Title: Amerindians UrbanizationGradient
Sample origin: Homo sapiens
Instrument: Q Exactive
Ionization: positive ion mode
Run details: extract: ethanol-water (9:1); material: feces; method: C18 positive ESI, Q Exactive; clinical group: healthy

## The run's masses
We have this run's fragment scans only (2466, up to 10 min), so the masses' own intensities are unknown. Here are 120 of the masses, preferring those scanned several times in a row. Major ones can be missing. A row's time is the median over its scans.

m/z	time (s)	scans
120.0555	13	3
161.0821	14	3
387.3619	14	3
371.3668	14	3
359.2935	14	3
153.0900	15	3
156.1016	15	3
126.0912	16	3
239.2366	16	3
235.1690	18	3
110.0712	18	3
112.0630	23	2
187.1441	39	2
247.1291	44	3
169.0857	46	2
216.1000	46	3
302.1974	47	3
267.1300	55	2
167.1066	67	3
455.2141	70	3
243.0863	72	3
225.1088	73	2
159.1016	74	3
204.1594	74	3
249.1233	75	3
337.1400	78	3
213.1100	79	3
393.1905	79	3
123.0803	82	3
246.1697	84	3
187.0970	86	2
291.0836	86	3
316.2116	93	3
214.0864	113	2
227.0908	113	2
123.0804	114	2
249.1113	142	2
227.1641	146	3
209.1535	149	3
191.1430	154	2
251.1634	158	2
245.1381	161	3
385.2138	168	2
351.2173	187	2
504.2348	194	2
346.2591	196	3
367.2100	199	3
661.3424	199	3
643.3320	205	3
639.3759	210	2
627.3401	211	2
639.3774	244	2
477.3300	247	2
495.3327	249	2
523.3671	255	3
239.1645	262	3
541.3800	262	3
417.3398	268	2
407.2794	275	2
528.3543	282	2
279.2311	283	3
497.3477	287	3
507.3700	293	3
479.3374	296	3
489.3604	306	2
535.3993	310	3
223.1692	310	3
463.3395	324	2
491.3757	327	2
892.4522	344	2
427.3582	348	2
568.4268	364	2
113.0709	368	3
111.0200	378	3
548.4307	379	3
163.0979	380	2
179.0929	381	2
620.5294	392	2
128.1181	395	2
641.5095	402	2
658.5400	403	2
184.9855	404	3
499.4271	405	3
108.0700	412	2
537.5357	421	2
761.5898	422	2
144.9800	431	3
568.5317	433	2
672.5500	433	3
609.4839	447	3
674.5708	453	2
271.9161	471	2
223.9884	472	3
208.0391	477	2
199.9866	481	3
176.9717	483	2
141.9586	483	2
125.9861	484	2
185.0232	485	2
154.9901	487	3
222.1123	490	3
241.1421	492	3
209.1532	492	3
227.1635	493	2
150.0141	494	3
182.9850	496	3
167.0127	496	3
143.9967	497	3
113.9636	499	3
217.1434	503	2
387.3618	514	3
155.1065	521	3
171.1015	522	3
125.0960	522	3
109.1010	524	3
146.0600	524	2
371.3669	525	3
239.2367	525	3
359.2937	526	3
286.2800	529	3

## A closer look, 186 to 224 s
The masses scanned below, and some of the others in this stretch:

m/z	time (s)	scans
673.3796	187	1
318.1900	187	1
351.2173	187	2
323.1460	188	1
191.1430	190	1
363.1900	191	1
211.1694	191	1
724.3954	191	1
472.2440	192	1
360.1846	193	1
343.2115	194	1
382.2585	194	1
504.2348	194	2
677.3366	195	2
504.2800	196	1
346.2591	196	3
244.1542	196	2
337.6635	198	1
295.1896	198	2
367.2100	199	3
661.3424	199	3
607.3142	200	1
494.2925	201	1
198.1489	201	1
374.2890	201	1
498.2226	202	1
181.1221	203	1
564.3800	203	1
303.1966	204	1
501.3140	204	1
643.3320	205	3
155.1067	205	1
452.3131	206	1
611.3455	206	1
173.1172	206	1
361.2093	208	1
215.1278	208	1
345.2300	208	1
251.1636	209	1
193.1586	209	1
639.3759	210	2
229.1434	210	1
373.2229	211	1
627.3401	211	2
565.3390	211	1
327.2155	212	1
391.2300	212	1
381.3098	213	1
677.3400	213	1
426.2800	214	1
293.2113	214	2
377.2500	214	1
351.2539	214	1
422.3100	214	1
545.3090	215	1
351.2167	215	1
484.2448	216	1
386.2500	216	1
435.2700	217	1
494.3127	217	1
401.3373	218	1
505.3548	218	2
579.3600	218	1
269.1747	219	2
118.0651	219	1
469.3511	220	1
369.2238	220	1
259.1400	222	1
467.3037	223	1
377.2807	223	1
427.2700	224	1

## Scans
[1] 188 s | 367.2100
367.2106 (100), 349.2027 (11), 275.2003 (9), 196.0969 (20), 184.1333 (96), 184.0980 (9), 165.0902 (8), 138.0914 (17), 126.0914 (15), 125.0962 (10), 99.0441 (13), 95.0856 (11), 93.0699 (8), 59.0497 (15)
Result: Ion formula C20H31O6+; adduct and structure open. A better scan would help confirm this.

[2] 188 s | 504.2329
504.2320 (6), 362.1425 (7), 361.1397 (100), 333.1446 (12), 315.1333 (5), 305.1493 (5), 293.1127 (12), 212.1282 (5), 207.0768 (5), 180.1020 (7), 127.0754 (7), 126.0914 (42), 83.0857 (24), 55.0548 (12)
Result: Fragments with one fitting formula: 83.0857 C6H11+, 55.0548 C4H7+. Ranked ion formulas (unconfirmed): C25H34N3O8+ 0.22.

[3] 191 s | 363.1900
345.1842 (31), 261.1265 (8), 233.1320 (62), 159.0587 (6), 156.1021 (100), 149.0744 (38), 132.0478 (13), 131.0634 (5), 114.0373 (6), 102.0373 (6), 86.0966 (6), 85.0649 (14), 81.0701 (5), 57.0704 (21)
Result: Fragments with one fitting formula: 86.0966 C5H12N+, 81.0701 C6H9+, 57.0704 C4H9+.

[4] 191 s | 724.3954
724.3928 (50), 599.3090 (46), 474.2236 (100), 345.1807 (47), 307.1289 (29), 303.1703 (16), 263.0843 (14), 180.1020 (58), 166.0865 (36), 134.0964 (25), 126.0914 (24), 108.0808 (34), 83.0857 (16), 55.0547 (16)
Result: Tentative composition C38H54N5O9+. Confidence 0.50.
Peak assignments:
- 55.0547 C4H7+
- 83.0857 C6H11+
- 108.0808 C7H10N+
- 126.0914 C7H12NO+
- 134.0964 C9H12N+
- 166.0865 C9H12NO2+
- 180.1020 C10H14NO2+
- 303.1703 C17H23N2O3+
- 307.1289 C15H19N2O5+
- 345.1807 C19H25N2O4+
- 474.2236 C24H32N3O7+
- 724.3928 C38H54N5O9+ (precursor)

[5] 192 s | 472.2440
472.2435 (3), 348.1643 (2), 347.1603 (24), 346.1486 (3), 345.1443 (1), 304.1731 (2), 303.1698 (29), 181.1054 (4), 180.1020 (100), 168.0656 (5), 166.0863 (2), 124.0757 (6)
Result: C25H34N3O6+; most likely C25H33N3O6 as [M+H]+. No structure assigned. A better scan would help confirm this. Confidence 0.72.
Peak assignments:
- 124.0757 C7H10NO+
- 168.0656 C8H10NO3+
- 180.1020 C10H14NO2+
- 303.1698 C17H23N2O3+
- 347.1603 C18H23N2O5+
- 472.2435 C25H34N3O6+ (precursor)

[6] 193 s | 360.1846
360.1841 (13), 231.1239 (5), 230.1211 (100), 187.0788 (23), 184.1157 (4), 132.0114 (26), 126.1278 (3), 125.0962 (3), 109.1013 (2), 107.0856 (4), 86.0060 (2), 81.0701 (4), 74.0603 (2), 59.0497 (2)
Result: Tentative composition C17H30NO5S+. Confidence 0.54.
Peak assignments:
- 81.0701 C6H9+
- 107.0856 C8H11+
- 132.0114 C4H6NO2S+
- 187.0788 C9H15O2S+
- 230.1211 C11H20NO2S+
- 360.1841 C17H30NO5S+ (precursor)

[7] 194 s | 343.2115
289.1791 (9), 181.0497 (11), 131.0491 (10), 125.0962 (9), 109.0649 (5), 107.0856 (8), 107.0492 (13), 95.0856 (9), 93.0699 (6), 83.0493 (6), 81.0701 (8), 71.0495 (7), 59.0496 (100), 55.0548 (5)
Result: C18H31O6+; most likely C18H30O6 as [M+H]+. No structure assigned. A better scan would help confirm this. Confidence 0.75.
Peak assignments:
- 55.0548 C4H7+
- 59.0496 C3H7O+
- 71.0495 C4H7O+
- 81.0701 C6H9+
- 83.0493 C5H7O+
- 93.0699 C7H9+
- 95.0856 C7H11+
- 107.0492 C7H7O+
- 107.0856 C8H11+
- 109.0649 C7H9O+
- 125.0962 C8H13O+
- 131.0491 C9H7O+
- 181.0497 C9H9O4+
- 289.1791 C18H25O3+ (3 H2O lost)

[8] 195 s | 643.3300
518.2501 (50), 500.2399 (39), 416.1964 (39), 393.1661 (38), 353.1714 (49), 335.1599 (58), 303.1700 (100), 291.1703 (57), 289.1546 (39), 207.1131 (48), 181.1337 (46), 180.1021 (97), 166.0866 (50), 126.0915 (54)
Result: Unknown.

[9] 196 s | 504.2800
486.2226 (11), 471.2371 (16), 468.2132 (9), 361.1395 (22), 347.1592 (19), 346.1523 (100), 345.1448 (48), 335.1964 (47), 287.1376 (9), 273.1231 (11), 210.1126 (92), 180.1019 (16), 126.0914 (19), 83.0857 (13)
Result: Tentative composition C24H42NO10+. A better scan would help confirm this.

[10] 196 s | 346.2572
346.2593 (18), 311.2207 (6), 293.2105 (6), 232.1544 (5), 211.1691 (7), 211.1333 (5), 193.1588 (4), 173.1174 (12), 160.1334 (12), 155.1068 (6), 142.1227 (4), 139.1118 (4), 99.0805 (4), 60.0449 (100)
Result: Tentative composition C18H36NO5+. A better scan would help confirm this. Confidence 0.67.
Peak assignments:
- 139.1118 C9H15O+
- 155.1068 C9H15O2+
- 160.1334 C8H18NO2+
- 173.1174 C9H17O3+
- 211.1691 C13H23O2+
- 232.1544 C11H22NO4+
- 293.2105 C18H29O3+ (2 H2O + NH3 lost)
- 311.2207 C18H31O4+ (H2O + NH3 lost)
- 346.2593 C18H36NO5+ (precursor)

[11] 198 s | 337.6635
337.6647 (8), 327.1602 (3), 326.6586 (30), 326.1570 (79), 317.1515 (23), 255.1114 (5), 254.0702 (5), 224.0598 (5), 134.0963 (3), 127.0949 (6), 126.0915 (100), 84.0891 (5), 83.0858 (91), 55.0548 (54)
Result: Fragments with one fitting formula: 83.0858 C6H11+, 55.0548 C4H7+.

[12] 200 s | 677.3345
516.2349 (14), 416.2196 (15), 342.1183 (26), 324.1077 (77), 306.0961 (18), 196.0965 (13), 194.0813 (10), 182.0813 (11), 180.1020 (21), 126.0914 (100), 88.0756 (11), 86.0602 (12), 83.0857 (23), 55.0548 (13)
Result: Fragments with one fitting formula: 88.0756 C4H10NO+, 86.0602 C4H8NO+, 83.0857 C6H11+, 55.0548 C4H7+.

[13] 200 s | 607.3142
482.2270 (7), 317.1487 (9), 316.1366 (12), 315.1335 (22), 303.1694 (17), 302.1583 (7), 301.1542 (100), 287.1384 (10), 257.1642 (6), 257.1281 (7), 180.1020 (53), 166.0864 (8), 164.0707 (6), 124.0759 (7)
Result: C33H43N4O7+; most likely C33H42N4O7 as [M+H]+. No structure assigned. Confidence 0.86. Likely class: Tetrapyrroles and derivatives.
Peak assignments:
- 124.0759 C7H10NO+
- 164.0707 C9H10NO2+
- 166.0864 C9H12NO2+
- 180.1020 C10H14NO2+
- 257.1281 C15H17N2O2+
- 257.1642 C16H21N2O+
- 287.1384 C16H19N2O3+
- 301.1542 C17H21N2O3+
- 303.1694 C17H23N2O3+
- 315.1335 C17H19N2O4+
- 316.1366 C12H20N4O6+•
- 317.1487 C17H21N2O4+
- 482.2270 C26H32N3O6+

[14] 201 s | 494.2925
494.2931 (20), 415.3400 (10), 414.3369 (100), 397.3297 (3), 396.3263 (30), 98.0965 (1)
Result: C27H44NO5S+; most likely C27H43NO5S as [M+H]+. No structure assigned. Confidence 0.81.
Peak assignments:
- 396.3263 C27H42NO+ (H2O4S lost)
- 414.3369 C27H44NO2+ (SO3 lost)
- 494.2931 C27H44NO5S+ (precursor)

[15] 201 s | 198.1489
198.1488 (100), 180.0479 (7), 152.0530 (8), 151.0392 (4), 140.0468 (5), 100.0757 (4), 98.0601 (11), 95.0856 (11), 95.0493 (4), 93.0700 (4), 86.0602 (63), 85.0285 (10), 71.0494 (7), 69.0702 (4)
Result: Tentative composition C11H20NO2+. Confidence 0.81.
Peak assignments:
- 69.0702 C5H9+
- 71.0494 C4H7O+
- 85.0285 C4H5O2+
- 86.0602 C4H8NO+
- 93.0700 C7H9+
- 95.0493 C6H7O+
- 95.0856 C7H11+
- 98.0601 C5H8NO+
- 100.0757 C5H10NO+ (C6H10O lost)
- 198.1488 C11H20NO2+ (precursor)

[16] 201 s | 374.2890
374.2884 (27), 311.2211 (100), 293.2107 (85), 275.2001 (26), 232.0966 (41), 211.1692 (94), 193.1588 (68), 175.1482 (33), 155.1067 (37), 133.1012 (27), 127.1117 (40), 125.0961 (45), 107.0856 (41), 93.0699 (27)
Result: Tentative composition C20H40NO5+. A better scan would help confirm this. Confidence 0.59.
Peak assignments:
- 93.0699 C7H9+
- 107.0856 C8H11+
- 125.0961 C8H13O+
- 127.1117 C8H15O+
- 155.1067 C9H15O2+
- 175.1482 C13H19+
- 193.1588 C13H21O+
- 211.1692 C13H23O2+
- 275.2001 C18H27O2+
- 293.2107 C18H29O3+
- 311.2211 C18H31O4+
- 374.2884 C20H40NO5+ (precursor)

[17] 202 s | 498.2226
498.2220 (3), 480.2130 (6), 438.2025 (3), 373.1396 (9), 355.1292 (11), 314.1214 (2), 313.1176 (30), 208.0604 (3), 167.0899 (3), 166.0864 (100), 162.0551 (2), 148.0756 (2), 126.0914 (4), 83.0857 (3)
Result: Tentative composition C26H32N3O7+. Confidence 0.74.
Peak assignments:
- 166.0864 C9H12NO2+
- 313.1176 C17H17N2O4+
- 355.1292 C19H19N2O5+
- 373.1396 C19H21N2O6+
- 480.2130 C26H30N3O6+ (H2O lost)
- 498.2220 C26H32N3O7+ (precursor)

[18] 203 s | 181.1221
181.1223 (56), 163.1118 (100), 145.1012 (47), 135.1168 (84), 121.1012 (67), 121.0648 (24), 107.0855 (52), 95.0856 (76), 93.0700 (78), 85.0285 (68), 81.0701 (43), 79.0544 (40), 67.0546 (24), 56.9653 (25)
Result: Level 3: C11H16O2 | [M+H]+ | Dihydroactinidiolide or isomer | CC1(C)CCCC2(C)OC(=O)C=C12. Compound class: Organoheterocyclic compounds > Benzofurans.
Peak assignments:
- 67.0546 C5H7+
- 79.0544 C6H7+
- 81.0701 C6H9+
- 93.0700 C7H9+ (C4H8O2 lost)
- 95.0856 C7H11+ (C4H6O2 lost)
- 107.0855 C8H11+ (C3H6O2 lost)
- 121.0648 C8H9O+ (C3H8O lost)
- 145.1012 C11H13+ (2 H2O lost)
- 163.1118 C11H15O+ (H2O lost)
- 181.1223 C11H17O2+ (precursor)

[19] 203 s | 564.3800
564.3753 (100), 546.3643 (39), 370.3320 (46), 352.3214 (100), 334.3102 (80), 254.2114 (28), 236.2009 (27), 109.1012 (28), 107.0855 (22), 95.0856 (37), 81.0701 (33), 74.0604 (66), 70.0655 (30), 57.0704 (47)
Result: Fragments with one fitting formula: 109.1012 C8H13+, 107.0855 C8H11+, 95.0856 C7H11+, 81.0701 C6H9+, 74.0604 C3H8NO+, 70.0655 C4H8N+, 57.0704 C4H9+. Possible markers: 70.0655 (proline immonium). Ranked ion formulas (unconfirmed): C32H55NO5P+ 0.20.

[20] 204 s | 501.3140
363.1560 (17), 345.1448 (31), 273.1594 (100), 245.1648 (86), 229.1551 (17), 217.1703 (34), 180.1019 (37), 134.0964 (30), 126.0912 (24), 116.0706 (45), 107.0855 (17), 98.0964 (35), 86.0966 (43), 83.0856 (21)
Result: Fragments with one fitting formula: 134.0964 C9H12N+, 116.0706 C5H10NO2+, 107.0855 C8H11+, 98.0964 C6H12N+, 86.0966 C5H12N+, 83.0856 C6H11+. Possible markers: 86.0966 (leucine or isoleucine immonium). Ranked ion formulas (unconfirmed): C29H45N2O3S+ 0.10.

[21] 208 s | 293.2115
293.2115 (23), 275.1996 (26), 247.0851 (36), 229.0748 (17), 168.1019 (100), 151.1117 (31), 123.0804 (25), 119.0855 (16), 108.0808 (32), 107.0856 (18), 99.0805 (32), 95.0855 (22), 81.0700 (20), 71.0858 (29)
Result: Ion formula C18H29O3+; adduct and structure open. Confidence 1.00.
Peak assignments:
- 71.0858 C5H11+
- 81.0700 C6H9+
- 95.0855 C7H11+
- 99.0805 C6H11O+
- 107.0856 C8H11+
- 119.0855 C9H11+
- 123.0804 C8H11O+
- 151.1117 C10H15O+
- 275.1996 C18H27O2+ (H2O lost)
- 293.2115 C18H29O3+ (precursor)

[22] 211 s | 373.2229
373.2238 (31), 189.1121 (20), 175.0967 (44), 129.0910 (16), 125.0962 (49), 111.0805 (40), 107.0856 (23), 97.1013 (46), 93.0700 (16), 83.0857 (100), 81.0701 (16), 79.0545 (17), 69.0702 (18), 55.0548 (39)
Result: Tentative composition C19H33O7+. Confidence 0.88.
Peak assignments:
- 55.0548 C4H7+
- 69.0702 C5H9+
- 79.0545 C6H7+
- 81.0701 C6H9+
- 83.0857 C6H11+
- 93.0700 C7H9+
- 97.1013 C7H13+
- 107.0856 C8H11+
- 111.0805 C7H11O+
- 125.0962 C8H13O+
- 129.0910 C7H13O2+
- 175.0967 C8H15O4+
- 189.1121 C9H17O4+
- 373.2238 C19H33O7+ (precursor)

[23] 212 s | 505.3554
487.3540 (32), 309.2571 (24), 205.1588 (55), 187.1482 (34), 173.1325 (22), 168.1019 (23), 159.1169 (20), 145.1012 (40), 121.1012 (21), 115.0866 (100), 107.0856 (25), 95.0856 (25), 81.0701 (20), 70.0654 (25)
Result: Fragments with one fitting formula: 173.1325 C13H17+, 159.1169 C12H15+, 145.1012 C11H13+, 115.0866 C5H11N2O+, 107.0856 C8H11+, 95.0856 C7H11+, 81.0701 C6H9+, 70.0654 C4H8N+. Possible markers: 70.0654 (proline immonium).

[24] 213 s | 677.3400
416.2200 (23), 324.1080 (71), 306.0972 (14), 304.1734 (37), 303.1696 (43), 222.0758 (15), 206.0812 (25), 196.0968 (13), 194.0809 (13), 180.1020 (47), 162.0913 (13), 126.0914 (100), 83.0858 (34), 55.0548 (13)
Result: Fragments with one fitting formula: 83.0858 C6H11+, 55.0548 C4H7+.

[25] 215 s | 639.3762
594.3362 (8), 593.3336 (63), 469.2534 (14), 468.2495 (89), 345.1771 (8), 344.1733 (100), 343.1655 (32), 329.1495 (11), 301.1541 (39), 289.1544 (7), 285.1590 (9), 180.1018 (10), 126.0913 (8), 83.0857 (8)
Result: Tentative composition C35H51N4O7+. Confidence 0.77. Likely class: Tetrapyrroles and derivatives.
Peak assignments:
- 83.0857 C6H11+
- 126.0913 C7H12NO+
- 180.1018 C10H14NO2+
- 285.1590 C17H21N2O2+
- 289.1544 C16H21N2O3+
- 301.1541 C17H21N2O3+
- 329.1495 C18H21N2O4+
- 343.1655 C19H23N2O4+
- 344.1733 C19H24N2O4+•
- 468.2495 C26H34N3O5+
- 593.3336 C33H45N4O6+ (C2H6O lost)

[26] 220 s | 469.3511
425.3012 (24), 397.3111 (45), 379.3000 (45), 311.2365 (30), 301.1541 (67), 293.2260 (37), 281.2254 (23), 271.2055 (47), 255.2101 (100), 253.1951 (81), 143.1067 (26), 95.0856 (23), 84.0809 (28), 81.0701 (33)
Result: Fragments with one fitting formula: 95.0856 C7H11+, 84.0809 C5H10N+, 81.0701 C6H9+. Possible markers: 84.0809 (lysine or pipecolate immonium).

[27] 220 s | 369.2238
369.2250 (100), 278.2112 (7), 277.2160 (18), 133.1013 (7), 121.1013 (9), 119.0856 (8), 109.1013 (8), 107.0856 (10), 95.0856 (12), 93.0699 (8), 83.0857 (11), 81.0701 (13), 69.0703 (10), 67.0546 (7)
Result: C18H34NaO6+; most likely C18H34O6 as [M+Na]+. No structure assigned. Another ion of the same compound would help confirm this. Confidence 0.87.
Peak assignments:
- 67.0546 C5H7+
- 69.0703 C5H9+
- 81.0701 C6H9+
- 83.0857 C6H11+
- 93.0699 C7H9+
- 95.0856 C7H11+
- 107.0856 C8H11+
- 109.1013 C8H13+
- 119.0856 C9H11+
- 277.2160 C18H29O2+
- 369.2250 C18H34NaO6+ (precursor)

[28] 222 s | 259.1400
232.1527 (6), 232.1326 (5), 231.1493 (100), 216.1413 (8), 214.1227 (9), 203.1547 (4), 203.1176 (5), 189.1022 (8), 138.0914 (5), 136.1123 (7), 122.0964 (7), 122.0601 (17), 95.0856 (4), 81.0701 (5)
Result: Fragments with one fitting formula: 136.1123 C9H14N+, 122.0964 C8H12N+.

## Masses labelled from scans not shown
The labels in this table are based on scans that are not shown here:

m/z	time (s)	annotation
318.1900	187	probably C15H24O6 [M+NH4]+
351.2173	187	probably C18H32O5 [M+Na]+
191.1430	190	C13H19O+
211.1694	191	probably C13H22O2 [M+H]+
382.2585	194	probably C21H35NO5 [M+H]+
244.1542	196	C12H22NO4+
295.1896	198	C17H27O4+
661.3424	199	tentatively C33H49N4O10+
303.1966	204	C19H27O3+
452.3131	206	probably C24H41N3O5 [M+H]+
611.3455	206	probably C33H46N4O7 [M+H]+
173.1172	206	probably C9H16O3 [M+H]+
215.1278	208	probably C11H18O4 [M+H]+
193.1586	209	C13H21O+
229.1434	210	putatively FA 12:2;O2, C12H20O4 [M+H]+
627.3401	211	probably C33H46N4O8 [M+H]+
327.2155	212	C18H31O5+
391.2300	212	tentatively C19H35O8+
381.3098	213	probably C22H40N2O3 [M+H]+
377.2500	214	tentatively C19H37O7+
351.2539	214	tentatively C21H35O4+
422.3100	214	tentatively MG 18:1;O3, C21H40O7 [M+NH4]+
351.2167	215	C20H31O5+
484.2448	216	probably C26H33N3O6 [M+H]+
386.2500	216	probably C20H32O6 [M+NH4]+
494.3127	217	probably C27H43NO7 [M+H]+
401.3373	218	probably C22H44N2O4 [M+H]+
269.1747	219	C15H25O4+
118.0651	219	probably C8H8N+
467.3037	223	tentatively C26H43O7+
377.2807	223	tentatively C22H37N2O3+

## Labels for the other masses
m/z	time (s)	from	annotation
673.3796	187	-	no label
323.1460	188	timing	probably [M+Na]+ of the molecule that gives 318.1900 (C15H24O6)
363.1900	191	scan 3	no label
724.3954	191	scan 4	tentatively C38H54N5O9+
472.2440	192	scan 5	probably C25H33N3O6 [M+H]+
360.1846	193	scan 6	tentatively C17H30NO5S+
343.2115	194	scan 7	probably C18H30O6 [M+H]+
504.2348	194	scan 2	no label
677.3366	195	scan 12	no label
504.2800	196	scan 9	tentatively C24H42NO10+
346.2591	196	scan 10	tentatively C18H36NO5+
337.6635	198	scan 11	no label
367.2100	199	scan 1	probably C20H31O6+
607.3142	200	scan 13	probably C33H42N4O7 [M+H]+
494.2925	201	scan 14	probably C27H43NO5S [M+H]+
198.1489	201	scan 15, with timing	probably [M+NH4]+ of the molecule that gives 181.1221 (tentatively Dihydroactinidiolide or an isomer)
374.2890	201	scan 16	tentatively C20H40NO5+
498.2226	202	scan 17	tentatively C26H32N3O7+
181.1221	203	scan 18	tentatively Dihydroactinidiolide or an isomer, C11H16O2 [M+H]+
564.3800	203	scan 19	no label
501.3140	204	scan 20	no label
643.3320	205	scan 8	no label
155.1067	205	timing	probably [M+H-H2O]+ of the molecule that gives 173.1172 (C9H16O3)
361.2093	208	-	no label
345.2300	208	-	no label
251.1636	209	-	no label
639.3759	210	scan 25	tentatively C35H51N4O7+
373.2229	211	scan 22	tentatively C19H33O7+
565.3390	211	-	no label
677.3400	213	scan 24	no label
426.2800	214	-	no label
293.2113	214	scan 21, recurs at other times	C18H29O3+ (perhaps background, or a peak's tail)
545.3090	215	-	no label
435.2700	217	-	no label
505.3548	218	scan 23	no label
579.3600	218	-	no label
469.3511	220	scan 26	no label
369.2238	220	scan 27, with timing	probably C18H34O6 [M+Na]+, though it may just be [M+H]+ of the molecule that gives 386.2500 (C20H32O6)
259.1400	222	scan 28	no label
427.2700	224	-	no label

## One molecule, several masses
- At 187 s, 2 masses probably come from one molecule, C15H24O6: 318.1900 [M+NH4]+ and 323.1460 [M+Na]+.
- At 203 s, 2 masses probably come from one molecule, tentatively Dihydroactinidiolide or an isomer (C11H16O2): 181.1221 [M+H]+ and 198.1489 [M+NH4]+.
- At 206 s, 2 masses probably come from one molecule, C9H16O3: 173.1172 [M+H]+ and 155.1067 [M+H-H2O]+.